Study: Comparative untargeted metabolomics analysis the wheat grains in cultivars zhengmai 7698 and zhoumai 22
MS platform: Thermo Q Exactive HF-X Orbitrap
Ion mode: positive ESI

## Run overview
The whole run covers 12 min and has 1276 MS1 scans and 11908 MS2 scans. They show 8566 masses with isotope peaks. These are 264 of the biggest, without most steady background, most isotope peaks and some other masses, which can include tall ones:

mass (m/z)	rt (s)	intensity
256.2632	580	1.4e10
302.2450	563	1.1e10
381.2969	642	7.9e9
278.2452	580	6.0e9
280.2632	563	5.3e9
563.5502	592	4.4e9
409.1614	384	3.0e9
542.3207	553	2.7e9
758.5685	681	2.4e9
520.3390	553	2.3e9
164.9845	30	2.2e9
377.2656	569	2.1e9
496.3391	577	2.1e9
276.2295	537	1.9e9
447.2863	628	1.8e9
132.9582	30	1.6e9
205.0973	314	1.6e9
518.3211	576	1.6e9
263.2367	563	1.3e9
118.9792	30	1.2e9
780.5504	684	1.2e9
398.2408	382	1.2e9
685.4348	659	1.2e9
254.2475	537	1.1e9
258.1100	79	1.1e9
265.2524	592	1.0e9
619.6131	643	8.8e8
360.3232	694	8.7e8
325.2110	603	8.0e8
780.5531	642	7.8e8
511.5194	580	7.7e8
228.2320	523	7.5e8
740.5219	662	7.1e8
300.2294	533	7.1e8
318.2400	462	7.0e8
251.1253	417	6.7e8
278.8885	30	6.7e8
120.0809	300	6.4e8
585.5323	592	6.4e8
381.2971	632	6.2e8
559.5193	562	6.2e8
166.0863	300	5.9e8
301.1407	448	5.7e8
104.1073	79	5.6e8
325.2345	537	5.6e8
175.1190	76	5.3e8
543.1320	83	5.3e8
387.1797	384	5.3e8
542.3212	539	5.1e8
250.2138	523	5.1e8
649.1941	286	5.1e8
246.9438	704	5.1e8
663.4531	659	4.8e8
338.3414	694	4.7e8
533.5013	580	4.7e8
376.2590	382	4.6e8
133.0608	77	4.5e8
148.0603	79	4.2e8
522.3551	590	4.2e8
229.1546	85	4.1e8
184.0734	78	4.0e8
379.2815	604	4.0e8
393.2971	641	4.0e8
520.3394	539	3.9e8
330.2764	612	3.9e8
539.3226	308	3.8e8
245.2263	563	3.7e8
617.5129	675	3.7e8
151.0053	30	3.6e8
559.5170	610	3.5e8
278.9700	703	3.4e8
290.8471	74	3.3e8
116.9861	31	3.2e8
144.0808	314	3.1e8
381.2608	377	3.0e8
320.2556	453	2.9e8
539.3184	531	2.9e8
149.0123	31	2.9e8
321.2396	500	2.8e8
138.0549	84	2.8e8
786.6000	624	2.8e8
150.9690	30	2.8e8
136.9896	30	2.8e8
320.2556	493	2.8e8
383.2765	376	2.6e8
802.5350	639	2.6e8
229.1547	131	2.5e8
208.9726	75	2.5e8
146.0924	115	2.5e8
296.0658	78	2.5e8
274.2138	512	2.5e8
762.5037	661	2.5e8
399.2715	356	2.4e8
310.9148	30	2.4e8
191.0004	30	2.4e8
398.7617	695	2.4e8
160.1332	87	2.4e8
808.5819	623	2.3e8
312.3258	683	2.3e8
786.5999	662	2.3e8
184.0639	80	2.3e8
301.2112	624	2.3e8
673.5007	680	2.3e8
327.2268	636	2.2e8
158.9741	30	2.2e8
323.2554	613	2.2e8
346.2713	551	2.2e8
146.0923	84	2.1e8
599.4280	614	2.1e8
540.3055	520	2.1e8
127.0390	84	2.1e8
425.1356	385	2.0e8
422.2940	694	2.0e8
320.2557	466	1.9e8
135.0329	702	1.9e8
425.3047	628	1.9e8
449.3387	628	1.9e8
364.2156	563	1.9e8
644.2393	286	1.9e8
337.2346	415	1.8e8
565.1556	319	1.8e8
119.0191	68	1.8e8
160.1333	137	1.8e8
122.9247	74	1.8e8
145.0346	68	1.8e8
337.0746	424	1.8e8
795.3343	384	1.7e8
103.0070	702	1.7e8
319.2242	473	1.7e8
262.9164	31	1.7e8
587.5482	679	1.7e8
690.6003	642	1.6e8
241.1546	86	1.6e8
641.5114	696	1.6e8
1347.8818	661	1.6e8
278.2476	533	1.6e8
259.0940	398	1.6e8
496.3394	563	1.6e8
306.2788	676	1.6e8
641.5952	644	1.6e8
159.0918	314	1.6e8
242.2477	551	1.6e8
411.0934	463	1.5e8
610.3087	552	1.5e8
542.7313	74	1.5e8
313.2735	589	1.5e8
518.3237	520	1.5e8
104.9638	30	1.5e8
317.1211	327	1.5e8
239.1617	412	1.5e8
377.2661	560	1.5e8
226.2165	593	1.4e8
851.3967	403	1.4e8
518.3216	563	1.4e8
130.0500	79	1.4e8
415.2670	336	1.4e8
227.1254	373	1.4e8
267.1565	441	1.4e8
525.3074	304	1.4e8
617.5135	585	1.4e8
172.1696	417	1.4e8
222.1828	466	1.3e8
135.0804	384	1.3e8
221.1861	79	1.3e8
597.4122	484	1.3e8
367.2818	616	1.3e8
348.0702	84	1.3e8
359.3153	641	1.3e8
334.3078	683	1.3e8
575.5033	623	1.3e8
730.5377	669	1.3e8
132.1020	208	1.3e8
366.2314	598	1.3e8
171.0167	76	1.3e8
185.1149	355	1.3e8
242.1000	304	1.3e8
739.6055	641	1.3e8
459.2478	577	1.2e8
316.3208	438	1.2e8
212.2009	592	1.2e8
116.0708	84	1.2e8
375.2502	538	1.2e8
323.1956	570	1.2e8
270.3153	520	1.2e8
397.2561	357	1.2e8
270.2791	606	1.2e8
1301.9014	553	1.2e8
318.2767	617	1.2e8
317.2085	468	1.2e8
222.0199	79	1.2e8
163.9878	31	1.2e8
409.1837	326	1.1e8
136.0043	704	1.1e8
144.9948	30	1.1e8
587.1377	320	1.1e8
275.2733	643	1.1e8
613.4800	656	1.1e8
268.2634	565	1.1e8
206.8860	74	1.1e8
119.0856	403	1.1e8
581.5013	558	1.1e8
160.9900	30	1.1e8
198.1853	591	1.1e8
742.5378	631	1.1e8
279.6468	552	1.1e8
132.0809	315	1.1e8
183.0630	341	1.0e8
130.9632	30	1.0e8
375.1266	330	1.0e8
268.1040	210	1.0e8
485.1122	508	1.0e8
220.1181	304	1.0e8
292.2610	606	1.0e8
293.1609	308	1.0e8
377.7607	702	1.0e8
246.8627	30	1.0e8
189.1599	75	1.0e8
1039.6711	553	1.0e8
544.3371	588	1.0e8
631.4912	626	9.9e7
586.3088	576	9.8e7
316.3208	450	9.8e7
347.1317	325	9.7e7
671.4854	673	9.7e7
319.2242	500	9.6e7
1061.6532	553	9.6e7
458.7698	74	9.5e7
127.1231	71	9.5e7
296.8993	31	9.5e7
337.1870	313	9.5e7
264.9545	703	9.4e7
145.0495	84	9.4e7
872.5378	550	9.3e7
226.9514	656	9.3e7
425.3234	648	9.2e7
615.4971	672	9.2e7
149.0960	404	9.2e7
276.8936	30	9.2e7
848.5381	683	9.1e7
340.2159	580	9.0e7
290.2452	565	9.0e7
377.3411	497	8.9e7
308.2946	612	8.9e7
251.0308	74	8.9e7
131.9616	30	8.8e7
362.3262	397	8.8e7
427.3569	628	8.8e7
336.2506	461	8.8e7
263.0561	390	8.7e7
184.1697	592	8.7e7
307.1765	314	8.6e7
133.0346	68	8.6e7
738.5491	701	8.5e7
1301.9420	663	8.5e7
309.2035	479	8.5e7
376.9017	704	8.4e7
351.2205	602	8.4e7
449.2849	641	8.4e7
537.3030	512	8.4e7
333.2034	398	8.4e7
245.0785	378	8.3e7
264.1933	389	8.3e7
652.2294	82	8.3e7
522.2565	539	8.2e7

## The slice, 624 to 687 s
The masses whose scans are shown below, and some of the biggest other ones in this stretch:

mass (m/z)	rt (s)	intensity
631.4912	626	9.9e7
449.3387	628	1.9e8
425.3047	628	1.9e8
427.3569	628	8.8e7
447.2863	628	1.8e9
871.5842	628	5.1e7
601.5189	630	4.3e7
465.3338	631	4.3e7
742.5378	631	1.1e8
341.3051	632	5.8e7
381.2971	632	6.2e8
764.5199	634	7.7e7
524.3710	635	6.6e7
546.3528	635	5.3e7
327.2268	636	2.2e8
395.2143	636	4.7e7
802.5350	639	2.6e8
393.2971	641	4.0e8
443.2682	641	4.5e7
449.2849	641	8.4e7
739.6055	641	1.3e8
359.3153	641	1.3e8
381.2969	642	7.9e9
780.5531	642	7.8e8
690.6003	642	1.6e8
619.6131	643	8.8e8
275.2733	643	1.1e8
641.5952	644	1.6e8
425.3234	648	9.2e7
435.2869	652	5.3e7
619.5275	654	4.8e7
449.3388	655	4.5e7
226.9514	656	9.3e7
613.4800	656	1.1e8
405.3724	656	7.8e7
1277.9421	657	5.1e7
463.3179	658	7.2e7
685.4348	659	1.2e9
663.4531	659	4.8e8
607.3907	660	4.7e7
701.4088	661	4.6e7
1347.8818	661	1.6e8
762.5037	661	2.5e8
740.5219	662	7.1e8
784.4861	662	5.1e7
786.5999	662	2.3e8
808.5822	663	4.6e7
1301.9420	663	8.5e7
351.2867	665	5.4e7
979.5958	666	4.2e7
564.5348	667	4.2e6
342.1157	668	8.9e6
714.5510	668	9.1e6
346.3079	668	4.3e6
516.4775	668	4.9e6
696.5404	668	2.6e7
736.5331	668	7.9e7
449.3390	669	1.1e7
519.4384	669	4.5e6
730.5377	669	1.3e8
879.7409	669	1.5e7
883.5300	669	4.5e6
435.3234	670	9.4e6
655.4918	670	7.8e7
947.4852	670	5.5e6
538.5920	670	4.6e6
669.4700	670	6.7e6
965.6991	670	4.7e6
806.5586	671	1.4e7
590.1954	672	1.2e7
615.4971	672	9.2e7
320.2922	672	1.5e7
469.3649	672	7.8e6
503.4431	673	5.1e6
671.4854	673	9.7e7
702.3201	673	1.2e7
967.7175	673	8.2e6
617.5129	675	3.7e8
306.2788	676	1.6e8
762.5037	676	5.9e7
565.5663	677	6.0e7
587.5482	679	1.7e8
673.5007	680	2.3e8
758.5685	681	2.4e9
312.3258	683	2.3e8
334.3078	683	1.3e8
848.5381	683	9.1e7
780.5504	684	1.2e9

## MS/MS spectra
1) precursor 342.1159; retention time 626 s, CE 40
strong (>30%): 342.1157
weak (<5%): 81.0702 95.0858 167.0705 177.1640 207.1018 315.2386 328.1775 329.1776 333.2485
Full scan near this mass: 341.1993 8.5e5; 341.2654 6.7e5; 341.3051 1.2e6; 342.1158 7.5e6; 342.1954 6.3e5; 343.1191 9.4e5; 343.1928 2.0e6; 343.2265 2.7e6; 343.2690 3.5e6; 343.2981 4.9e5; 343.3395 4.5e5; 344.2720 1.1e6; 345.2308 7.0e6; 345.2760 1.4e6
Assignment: Low-mass fragments fit 95.0858 C7H11+, 81.0702 C6H9+. Formula: undetermined. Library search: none.

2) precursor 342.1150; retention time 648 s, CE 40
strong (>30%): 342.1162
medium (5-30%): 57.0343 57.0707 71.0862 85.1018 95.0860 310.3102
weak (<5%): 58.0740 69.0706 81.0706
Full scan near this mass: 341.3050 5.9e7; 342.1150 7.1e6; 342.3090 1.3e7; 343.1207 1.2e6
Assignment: Low-mass fragments fit 95.0860 C7H11+, 85.1018 C6H13+, 81.0706 C6H9+, 71.0862 C5H11+, 69.0706 C5H9+, 57.0707 C4H9+, 57.0343 C3H5O+. Ranked ion formulas (unconfirmed): C19H20NO3S+ 0.33. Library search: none. The spectrum may be mixed.

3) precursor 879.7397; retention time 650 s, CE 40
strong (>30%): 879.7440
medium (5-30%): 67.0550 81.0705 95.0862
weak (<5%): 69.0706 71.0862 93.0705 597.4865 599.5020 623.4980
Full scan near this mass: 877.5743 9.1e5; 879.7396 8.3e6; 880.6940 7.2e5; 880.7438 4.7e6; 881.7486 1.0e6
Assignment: Ion C55H100NaO6+, likely [M+Na]+ of C55H100O6; structure open. (p = 0.90). Likely class: Glycerolipids.
Fragment ions:
- 67.0550 = C5H7+
- 69.0706 = C5H9+
- 71.0862 = C5H11+
- 81.0705 = C6H9+
- 93.0705 = C7H9+
- 95.0862 = C7H11+
- 597.4865 = C37H66NaO4+
- 599.5020 = C37H68NaO4+
- 879.7440 = precursor

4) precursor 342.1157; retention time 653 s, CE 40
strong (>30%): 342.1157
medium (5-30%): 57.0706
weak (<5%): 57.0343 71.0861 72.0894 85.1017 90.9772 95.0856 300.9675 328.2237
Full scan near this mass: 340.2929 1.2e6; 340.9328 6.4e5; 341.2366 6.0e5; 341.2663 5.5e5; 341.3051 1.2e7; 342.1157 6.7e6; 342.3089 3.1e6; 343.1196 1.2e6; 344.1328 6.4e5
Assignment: Ranked ion formulas (unconfirmed): C19H20NO3S+ 0.66; C13H21NNaO8+ 0.20. Assuming C19H20NO3S+: fragment formulas: 95.0856 C7H11+, 85.1017 C6H13+, 71.0861 C5H11+, 57.0706 C4H9+, 57.0343 C3H5O+. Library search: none.

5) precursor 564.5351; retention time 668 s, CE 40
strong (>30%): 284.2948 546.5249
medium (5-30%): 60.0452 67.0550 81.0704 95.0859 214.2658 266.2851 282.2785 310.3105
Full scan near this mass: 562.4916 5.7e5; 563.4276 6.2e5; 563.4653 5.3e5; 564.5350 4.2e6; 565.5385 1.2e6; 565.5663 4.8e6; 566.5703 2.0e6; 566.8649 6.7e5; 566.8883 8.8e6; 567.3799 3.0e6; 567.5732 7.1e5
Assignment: A weak lead: Cer 36:2;O2, C36H69NO3, [M+H]+. (p = 0.64).
Fragment ions:
- 60.0452 = C2H6NO+
- 67.0550 = C5H7+
- 81.0704 = C6H9+
- 95.0859 = C7H11+
- 266.2851 = C18H36N+
- 284.2948 = C18H38NO+
- 310.3105 = C20H40NO+
- 546.5249 = C36H68NO2+

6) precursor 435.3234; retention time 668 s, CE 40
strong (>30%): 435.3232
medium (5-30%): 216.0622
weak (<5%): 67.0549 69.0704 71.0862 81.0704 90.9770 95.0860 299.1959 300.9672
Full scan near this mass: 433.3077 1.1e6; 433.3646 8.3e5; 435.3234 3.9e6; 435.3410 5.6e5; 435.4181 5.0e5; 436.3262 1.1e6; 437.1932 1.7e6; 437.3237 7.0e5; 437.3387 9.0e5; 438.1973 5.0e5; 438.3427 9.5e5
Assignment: Low-mass fragments fit 95.0860 C7H11+, 81.0704 C6H9+, 71.0862 C5H11+, 69.0704 C5H9+, 67.0549 C5H7+. Formula: undetermined. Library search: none.

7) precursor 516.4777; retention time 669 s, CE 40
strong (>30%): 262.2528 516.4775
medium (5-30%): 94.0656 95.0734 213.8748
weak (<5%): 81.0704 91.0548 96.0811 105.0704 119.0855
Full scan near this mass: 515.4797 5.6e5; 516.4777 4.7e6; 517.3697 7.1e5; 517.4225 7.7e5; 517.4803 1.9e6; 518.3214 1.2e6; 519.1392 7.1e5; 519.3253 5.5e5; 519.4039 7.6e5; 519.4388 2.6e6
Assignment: Ion formula C34H62NO2+; adduct and structure open. (p = 1.00).
Fragment ions:
- 94.0656 = C6H8N+
- 262.2528 = C18H32N+
- 516.4775 = precursor

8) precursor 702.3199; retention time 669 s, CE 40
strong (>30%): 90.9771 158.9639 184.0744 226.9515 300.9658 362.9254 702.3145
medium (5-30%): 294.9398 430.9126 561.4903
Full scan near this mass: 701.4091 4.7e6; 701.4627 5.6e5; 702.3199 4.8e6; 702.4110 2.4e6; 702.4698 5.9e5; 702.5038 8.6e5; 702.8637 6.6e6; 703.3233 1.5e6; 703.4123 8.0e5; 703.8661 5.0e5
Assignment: Formula: undetermined. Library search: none. The spectrum may be mixed.

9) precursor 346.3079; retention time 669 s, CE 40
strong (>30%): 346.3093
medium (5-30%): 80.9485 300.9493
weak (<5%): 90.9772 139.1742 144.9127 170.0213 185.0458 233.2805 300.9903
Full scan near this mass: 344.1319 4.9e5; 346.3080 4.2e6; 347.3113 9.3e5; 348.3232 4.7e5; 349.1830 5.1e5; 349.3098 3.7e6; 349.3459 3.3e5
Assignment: Ion formula C21H41NNaO+; adduct and structure open. Another ion of the same compound would help confirm this.

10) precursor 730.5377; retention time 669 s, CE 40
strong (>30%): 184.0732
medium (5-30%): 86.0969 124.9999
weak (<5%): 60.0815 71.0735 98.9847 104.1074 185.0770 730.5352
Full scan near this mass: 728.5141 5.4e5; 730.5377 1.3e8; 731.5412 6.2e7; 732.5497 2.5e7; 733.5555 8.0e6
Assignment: phosphatidylcholine; PC 32:2; C40H76NO8P; [M+H]+.
Fragment ions:
- 86.0969 = C5H12N+
- 124.9999 = C2H6O4P+
- 184.0732 = C5H15NO4P+
- 730.5352 = precursor

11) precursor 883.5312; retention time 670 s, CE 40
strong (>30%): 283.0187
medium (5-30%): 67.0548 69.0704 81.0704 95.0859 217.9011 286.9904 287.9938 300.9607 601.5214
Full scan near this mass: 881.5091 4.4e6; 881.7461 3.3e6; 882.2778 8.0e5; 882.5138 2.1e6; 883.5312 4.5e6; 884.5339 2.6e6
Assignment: [M+Na]+ of PI 36:3, C45H81O13P. (p = 0.93).
Fragment ions:
- 67.0548 = C5H7+
- 69.0704 = C5H9+
- 81.0704 = C6H9+
- 95.0859 = C7H11+
- 283.0187 = C6H13NaO9P+
- 601.5214 = C39H69O4+

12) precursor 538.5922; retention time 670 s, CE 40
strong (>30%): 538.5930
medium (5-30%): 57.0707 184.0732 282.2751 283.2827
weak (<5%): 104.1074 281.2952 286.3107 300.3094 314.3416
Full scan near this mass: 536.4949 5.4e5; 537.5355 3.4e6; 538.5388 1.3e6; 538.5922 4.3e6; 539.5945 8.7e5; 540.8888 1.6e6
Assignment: Low-mass fragments fit 104.1074 C5H14NO+, 57.0707 C4H9+. Often a marker: 104.1074 (choline); isomers are possible. Formula: undetermined. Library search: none.

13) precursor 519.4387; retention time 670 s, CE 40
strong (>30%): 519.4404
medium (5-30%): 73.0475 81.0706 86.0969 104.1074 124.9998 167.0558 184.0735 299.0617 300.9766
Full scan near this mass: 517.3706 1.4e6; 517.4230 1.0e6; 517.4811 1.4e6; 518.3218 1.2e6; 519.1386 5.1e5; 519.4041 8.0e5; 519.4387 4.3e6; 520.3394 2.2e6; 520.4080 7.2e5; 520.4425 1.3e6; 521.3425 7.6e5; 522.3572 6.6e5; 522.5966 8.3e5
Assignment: Low-mass fragments fit 104.1074 C5H14NO+, 86.0969 C5H12N+, 81.0706 C6H9+. Often a marker: 104.1074 (choline); isomers are possible. Formula: undetermined. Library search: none.

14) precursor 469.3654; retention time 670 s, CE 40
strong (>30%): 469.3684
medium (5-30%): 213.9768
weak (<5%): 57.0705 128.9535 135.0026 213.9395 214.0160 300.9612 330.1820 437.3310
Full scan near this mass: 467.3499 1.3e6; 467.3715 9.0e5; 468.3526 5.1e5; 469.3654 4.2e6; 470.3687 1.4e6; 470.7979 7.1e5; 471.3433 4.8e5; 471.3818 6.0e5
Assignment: Low-mass fragments fit 57.0705 C4H9+. Formula: undetermined. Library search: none.

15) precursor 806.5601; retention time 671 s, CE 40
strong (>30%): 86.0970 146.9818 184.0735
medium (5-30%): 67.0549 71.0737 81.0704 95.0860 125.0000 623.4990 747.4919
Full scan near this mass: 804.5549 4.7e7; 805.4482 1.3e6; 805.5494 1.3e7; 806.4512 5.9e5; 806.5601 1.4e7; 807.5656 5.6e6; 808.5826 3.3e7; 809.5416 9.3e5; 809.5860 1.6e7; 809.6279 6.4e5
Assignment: Low-mass fragments fit 95.0860 C7H11+, 86.0970 C5H12N+, 81.0704 C6H9+, 67.0549 C5H7+. Formula: undetermined. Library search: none.

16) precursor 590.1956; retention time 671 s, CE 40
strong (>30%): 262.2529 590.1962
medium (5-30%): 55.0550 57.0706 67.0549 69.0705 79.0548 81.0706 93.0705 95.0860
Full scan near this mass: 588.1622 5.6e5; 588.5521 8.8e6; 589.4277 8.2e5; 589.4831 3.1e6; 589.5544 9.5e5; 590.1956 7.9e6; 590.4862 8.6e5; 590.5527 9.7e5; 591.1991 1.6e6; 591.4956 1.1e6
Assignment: Low-mass fragments fit 95.0860 C7H11+, 93.0705 C7H9+, 81.0706 C6H9+, 79.0548 C6H7+, 69.0705 C5H9+, 67.0549 C5H7+, 57.0706 C4H9+, 55.0550 C4H7+. Ranked ion formulas (unconfirmed): C20H37N3O15P+ 0.48. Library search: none.

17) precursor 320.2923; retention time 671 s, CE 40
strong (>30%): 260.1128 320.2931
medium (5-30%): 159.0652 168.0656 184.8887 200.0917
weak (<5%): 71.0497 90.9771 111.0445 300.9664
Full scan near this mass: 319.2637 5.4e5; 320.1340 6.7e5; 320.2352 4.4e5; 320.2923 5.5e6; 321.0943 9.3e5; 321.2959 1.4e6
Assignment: Ion formula C19H39NNaO+; adduct and structure open. Another ion of the same compound would help confirm this.

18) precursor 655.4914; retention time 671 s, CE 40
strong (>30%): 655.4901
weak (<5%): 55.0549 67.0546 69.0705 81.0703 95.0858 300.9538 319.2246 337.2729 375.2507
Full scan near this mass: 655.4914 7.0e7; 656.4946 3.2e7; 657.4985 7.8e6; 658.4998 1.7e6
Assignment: Ion C39H68NaO6+, likely [M+Na]+ of C39H68O6; structure open. (p = 0.89).
Fragment ions:
- 55.0549 = C4H7+
- 67.0546 = C5H7+
- 69.0705 = C5H9+
- 81.0703 = C6H9+
- 95.0858 = C7H11+
- 319.2246 = C18H32NaO3+
- 337.2729 = C19H38NaO3+
- 375.2507 = C21H36NaO4+
- 655.4901 = precursor

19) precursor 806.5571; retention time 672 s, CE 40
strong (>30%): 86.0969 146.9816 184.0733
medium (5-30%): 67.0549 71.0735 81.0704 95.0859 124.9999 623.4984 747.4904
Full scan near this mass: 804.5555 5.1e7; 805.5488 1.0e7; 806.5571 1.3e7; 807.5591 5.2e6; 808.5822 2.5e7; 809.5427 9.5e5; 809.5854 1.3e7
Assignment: Low-mass fragments fit 95.0859 C7H11+, 86.0969 C5H12N+, 81.0704 C6H9+, 67.0549 C5H7+. Formula: undetermined. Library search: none.

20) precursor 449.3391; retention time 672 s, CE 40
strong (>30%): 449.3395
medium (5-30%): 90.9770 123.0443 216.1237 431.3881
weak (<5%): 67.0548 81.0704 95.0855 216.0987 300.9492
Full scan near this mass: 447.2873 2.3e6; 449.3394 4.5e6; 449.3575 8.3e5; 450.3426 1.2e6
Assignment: Ion C29H46NaO2+, likely [M+Na]+ of C29H46O2; structure open. (p = 0.90). Likely class: Steroids and steroid derivatives. Another ion of the same compound would help confirm this.
Fragment ions:
- 67.0548 = C5H7+
- 81.0704 = C6H9+
- 95.0855 = C7H11+
- 123.0443 = C7H7O2+
- 449.3395 = precursor

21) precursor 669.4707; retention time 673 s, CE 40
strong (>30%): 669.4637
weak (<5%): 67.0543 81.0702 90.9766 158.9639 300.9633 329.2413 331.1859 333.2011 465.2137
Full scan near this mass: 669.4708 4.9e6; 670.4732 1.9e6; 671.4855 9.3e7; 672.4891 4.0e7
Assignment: Low-mass fragments fit 81.0702 C6H9+, 67.0543 C5H7+. Formula: undetermined. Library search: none.

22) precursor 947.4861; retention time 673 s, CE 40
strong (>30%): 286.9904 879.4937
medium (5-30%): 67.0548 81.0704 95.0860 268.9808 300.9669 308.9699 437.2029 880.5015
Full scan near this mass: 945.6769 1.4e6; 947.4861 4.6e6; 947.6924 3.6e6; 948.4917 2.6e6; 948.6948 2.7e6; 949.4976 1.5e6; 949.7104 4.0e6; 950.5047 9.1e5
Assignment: Low-mass fragments fit 95.0860 C7H11+, 81.0704 C6H9+, 67.0548 C5H7+. Formula: undetermined. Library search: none.

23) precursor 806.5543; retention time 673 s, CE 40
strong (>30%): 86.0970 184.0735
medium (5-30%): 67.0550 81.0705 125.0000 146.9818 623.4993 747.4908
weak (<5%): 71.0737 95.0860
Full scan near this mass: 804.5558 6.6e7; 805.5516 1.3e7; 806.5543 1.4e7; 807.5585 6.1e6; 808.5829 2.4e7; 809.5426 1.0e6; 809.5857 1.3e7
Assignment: A weak lead: PC 34:2;O3, C42H80NO11P, [M+H]+. Another ion of the same compound would help confirm this. (p = 0.52).
Fragment ions:
- 67.0550 = C5H7+
- 81.0705 = C6H9+
- 86.0970 = C5H12N+
- 95.0860 = C7H11+
- 125.0000 = C2H6O4P+
- 184.0735 = C5H15NO4P+

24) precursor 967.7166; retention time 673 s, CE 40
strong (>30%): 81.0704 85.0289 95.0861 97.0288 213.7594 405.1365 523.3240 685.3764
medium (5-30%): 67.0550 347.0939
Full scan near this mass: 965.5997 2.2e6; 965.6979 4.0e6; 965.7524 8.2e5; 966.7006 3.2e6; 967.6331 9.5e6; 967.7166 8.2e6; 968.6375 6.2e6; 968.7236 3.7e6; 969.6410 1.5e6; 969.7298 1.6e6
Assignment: Low-mass fragments fit 97.0288 C5H5O2+, 95.0861 C7H11+, 85.0289 C4H5O2+, 81.0704 C6H9+, 67.0550 C5H7+. Formula: undetermined. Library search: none. The spectrum may be mixed.

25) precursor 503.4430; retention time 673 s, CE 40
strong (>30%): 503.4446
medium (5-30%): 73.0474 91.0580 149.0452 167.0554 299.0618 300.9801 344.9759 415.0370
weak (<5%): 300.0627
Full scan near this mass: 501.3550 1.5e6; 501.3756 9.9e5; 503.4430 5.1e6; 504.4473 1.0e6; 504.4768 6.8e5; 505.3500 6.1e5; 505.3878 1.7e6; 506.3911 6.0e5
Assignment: Likely siloxane background ion. (p = 0.95)

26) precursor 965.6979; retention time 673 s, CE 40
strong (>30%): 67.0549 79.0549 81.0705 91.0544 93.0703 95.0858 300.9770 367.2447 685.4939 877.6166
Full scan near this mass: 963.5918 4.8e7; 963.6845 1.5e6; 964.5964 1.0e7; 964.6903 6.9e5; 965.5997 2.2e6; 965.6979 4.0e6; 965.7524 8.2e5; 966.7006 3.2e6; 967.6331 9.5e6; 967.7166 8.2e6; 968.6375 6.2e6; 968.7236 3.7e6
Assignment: Low-mass fragments fit 95.0858 C7H11+, 93.0703 C7H9+, 91.0544 C7H7+, 81.0705 C6H9+, 79.0549 C6H7+, 67.0549 C5H7+. Often a marker: 91.0544 (benzyl or tropylium); isomers are possible. Formula: undetermined. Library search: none.

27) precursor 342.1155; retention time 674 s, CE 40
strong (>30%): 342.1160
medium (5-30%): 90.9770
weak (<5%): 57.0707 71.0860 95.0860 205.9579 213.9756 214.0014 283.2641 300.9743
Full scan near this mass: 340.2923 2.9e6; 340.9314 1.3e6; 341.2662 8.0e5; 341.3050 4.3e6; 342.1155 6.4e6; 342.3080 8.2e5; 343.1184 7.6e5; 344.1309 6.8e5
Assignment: Low-mass fragments fit 95.0860 C7H11+, 71.0860 C5H11+, 57.0707 C4H9+. Formula: undetermined. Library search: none.

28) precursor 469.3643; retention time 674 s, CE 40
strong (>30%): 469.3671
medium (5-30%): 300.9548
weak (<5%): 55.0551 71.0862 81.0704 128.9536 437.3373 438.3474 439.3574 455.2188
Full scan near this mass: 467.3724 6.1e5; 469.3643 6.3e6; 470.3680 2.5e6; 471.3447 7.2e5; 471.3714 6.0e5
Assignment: Low-mass fragments fit 81.0704 C6H9+, 71.0862 C5H11+, 55.0551 C4H7+. Formula: undetermined. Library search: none.

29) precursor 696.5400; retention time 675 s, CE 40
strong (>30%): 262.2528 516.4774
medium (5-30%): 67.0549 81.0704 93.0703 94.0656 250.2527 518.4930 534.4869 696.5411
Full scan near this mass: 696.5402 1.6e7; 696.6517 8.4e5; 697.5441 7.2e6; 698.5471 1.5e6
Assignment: A weak lead: HexCer 34:3;O2, C40H73NO8, [M+H]+. (p = 0.55).
Fragment ions:
- 67.0549 = C5H7+
- 81.0704 = C6H9+
- 93.0703 = C7H9+
- 94.0656 = C6H8N+
- 250.2527 = C17H32N+
- 262.2528 = C18H32N+
- 516.4774 = C34H62NO2+
- 518.4930 = C34H64NO2+
- 534.4869 = C34H64NO3+
- 696.5411 = precursor

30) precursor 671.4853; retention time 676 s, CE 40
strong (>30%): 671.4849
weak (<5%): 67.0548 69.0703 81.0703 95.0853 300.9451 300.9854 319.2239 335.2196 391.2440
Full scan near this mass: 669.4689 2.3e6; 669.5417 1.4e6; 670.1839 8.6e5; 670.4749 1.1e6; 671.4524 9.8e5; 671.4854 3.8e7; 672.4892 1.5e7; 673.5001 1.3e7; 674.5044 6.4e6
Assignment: Best ion formula, uncertain: C39H68NaO7+.
Fragment ions:
- 67.0548 = C5H7+
- 69.0703 = C5H9+
- 81.0703 = C6H9+
- 95.0853 = C7H11+
- 319.2239 = C18H32NaO3+
- 335.2196 = C18H32NaO4+
- 671.4849 = precursor

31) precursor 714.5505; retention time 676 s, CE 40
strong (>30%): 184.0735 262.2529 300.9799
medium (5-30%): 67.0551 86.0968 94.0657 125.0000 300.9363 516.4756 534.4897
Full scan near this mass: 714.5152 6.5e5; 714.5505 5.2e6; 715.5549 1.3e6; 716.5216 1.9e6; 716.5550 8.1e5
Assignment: Neutral losses: C6H12O6 to 534.4897. Low-mass fragments fit 94.0657 C6H8N+, 86.0968 C5H12N+, 67.0551 C5H7+. Formula: undetermined. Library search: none.

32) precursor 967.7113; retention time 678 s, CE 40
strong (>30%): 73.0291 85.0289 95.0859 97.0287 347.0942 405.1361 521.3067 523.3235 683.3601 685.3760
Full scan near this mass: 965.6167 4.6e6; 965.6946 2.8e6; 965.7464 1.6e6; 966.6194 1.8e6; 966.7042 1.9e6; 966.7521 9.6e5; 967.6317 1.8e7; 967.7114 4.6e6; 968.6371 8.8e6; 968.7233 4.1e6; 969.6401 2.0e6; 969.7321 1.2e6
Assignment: Low-mass fragments fit 97.0287 C5H5O2+, 95.0859 C7H11+, 85.0289 C4H5O2+, 73.0291 C3H5O2+. Formula: undetermined. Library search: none. The spectrum may be mixed.

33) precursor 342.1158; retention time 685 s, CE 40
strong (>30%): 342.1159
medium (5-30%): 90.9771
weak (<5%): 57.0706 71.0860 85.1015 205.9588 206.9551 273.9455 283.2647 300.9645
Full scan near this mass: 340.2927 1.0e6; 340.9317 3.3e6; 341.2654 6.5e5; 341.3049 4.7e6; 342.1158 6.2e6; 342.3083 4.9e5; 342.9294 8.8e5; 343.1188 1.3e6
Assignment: Low-mass fragments fit 85.1015 C6H13+, 71.0860 C5H11+, 57.0706 C4H9+. Formula: undetermined. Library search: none.

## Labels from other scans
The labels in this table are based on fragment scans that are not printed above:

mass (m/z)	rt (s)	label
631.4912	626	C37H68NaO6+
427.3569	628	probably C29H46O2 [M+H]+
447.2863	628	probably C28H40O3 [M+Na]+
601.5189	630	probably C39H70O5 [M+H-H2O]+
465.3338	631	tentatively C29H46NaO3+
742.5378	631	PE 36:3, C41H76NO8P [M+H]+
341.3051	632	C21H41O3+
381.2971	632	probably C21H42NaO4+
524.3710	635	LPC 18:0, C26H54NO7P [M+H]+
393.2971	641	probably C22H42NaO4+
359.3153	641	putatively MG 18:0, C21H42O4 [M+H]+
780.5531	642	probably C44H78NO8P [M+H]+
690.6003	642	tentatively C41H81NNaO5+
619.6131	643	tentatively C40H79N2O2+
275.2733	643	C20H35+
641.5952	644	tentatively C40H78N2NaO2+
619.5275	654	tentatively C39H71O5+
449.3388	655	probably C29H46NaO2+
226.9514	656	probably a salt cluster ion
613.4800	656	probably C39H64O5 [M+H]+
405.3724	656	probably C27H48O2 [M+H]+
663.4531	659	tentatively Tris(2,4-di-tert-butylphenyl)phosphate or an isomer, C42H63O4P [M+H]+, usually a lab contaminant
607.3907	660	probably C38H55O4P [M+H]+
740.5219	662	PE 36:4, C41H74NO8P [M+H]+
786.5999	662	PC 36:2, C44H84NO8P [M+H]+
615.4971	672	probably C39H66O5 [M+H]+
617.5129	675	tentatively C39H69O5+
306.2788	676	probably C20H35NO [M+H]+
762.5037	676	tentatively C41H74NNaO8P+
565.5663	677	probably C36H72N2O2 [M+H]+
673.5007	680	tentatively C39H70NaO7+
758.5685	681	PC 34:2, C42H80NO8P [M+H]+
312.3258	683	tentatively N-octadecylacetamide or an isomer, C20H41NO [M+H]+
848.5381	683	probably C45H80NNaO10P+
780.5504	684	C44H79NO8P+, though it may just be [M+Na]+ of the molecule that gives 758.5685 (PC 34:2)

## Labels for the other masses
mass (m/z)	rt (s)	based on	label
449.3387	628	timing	probably [M+Na]+ of the molecule that gives 427.3569 (C29H46O2)
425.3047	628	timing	probably [M+H]+ of the molecule that gives 447.2863 (C28H40O3)
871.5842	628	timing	probably [2M+Na]+ of the molecule that gives 447.2863 (C28H40O3)
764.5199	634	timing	probably [M+Na]+ of the molecule that gives 742.5378 (PE 36:3)
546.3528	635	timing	probably [M+Na]+ of the molecule that gives 524.3710 (LPC 18:0)
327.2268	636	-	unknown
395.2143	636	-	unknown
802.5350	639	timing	probably [M+Na]+ of the molecule that gives 780.5531 (C44H78NO8P)
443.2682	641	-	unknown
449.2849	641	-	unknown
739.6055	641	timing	probably [2M+Na]+ of the molecule that gives 359.3153 (putatively MG 18:0)
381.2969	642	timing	probably [M+Na]+ of the molecule that gives 359.3153 (putatively MG 18:0)
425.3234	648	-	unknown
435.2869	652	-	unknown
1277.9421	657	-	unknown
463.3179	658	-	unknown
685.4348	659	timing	probably [M+Na]+ of the molecule that gives 663.4531 (tentatively Tris(2,4-di-tert-butylphenyl)phosphate or an isomer), usually a lab contaminant
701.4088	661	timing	probably [M+K]+ of the molecule that gives 663.4531 (tentatively Tris(2,4-di-tert-butylphenyl)phosphate or an isomer), usually a lab contaminant
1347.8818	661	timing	probably [2M+Na]+ of the molecule that gives 663.4531 (tentatively Tris(2,4-di-tert-butylphenyl)phosphate or an isomer), usually a lab contaminant
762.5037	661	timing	probably [M+Na]+ of the molecule that gives 740.5219 (PE 36:4)
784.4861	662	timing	probably [M+2Na-H]+ of the molecule that gives 740.5219 (PE 36:4)
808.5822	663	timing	probably [M+Na]+ of the molecule that gives 786.5999 (PC 36:2)
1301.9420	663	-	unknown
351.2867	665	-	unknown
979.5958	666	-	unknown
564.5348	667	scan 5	tentatively Cer 36:2;O2, C36H69NO3 [M+H]+
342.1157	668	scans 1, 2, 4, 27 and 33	unknown
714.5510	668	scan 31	unknown
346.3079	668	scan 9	probably C21H41NNaO+
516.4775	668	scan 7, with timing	C34H62NO2+, probably an in-source fragment of the molecule that gives 696.5404 (tentatively HexCer 34:3;O2)
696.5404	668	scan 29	tentatively HexCer 34:3;O2, C40H73NO8 [M+H]+
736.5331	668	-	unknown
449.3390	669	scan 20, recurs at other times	probably C29H46O2 [M+Na]+ (perhaps background, or a peak's tail)
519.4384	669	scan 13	unknown
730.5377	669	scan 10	PC 32:2, C40H76NO8P [M+H]+
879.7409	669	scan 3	probably C55H100O6 [M+Na]+
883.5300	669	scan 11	PI 36:3, C45H81O13P [M+Na]+
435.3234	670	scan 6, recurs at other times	unknown (perhaps background, or a peak's tail)
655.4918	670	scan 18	probably C39H68O6 [M+Na]+
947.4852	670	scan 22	unknown
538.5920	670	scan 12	unknown
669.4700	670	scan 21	unknown
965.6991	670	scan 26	unknown
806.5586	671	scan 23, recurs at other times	tentatively PC 34:2;O3, C42H80NO11P [M+H]+ (perhaps background, or a peak's tail)
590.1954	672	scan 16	unknown
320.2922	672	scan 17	probably C19H39NNaO+
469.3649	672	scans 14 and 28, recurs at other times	unknown (perhaps background, or a peak's tail)
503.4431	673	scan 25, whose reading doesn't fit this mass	unknown
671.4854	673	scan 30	tentatively C39H68NaO7+
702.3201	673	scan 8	unknown
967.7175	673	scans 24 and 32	unknown
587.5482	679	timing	probably [M+Na]+ of the molecule that gives 565.5663 (C36H72N2O2)
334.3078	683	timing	probably [M+Na]+ of the molecule that gives 312.3258 (tentatively N-octadecylacetamide or an isomer)

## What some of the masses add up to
- At 628 s, 3 masses probably come from one molecule, C28H40O3: 447.2863 [M+Na]+, 425.3047 [M+H]+ and 871.5842 [2M+Na]+.
- At 628 s, 2 masses probably come from one molecule, C29H46O2: 427.3569 [M+H]+ and 449.3387 [M+Na]+.
- At 631 s, 2 masses probably come from one molecule, PE 36:3 (C41H76NO8P): 742.5378 [M+H]+ and 764.5199 [M+Na]+.
- At 635 s, 2 masses probably come from one molecule, LPC 18:0 (C26H54NO7P): 524.3710 [M+H]+ and 546.3528 [M+Na]+.
- At 641 s, 3 masses probably come from one molecule, putatively MG 18:0 (C21H42O4): 359.3153 [M+H]+, 381.2969 [M+Na]+ and 739.6055 [2M+Na]+.
- At 642 s, 2 masses probably come from one molecule, C44H78NO8P: 780.5531 [M+H]+ and 802.5350 [M+Na]+.
- At 659 s, 4 masses probably come from one molecule, tentatively Tris(2,4-di-tert-butylphenyl)phosphate or an isomer (C42H63O4P), usually a lab contaminant: 663.4531 [M+H]+, 685.4348 [M+Na]+, 701.4088 [M+K]+ and 1347.8818 [2M+Na]+.
- At 662 s, 3 masses probably come from one molecule, PE 36:4 (C41H74NO8P): 740.5219 [M+H]+, 762.5037 [M+Na]+ and 784.4861 [M+2Na-H]+.
- At 662 s, 2 masses probably come from one molecule, PC 36:2 (C44H84NO8P): 786.5999 [M+H]+ and 808.5822 [M+Na]+.
- At 668 s, 2 masses probably come from one molecule, tentatively HexCer 34:3;O2 (C40H73NO8): 696.5404 [M+H]+ and 516.4775 fragment.
- At 677 s, 2 masses probably come from one molecule, C36H72N2O2: 565.5663 [M+H]+ and 587.5482 [M+Na]+.
- At 683 s, 2 masses probably come from one molecule, tentatively N-octadecylacetamide or an isomer (C20H41NO): 312.3258 [M+H]+ and 334.3078 [M+Na]+.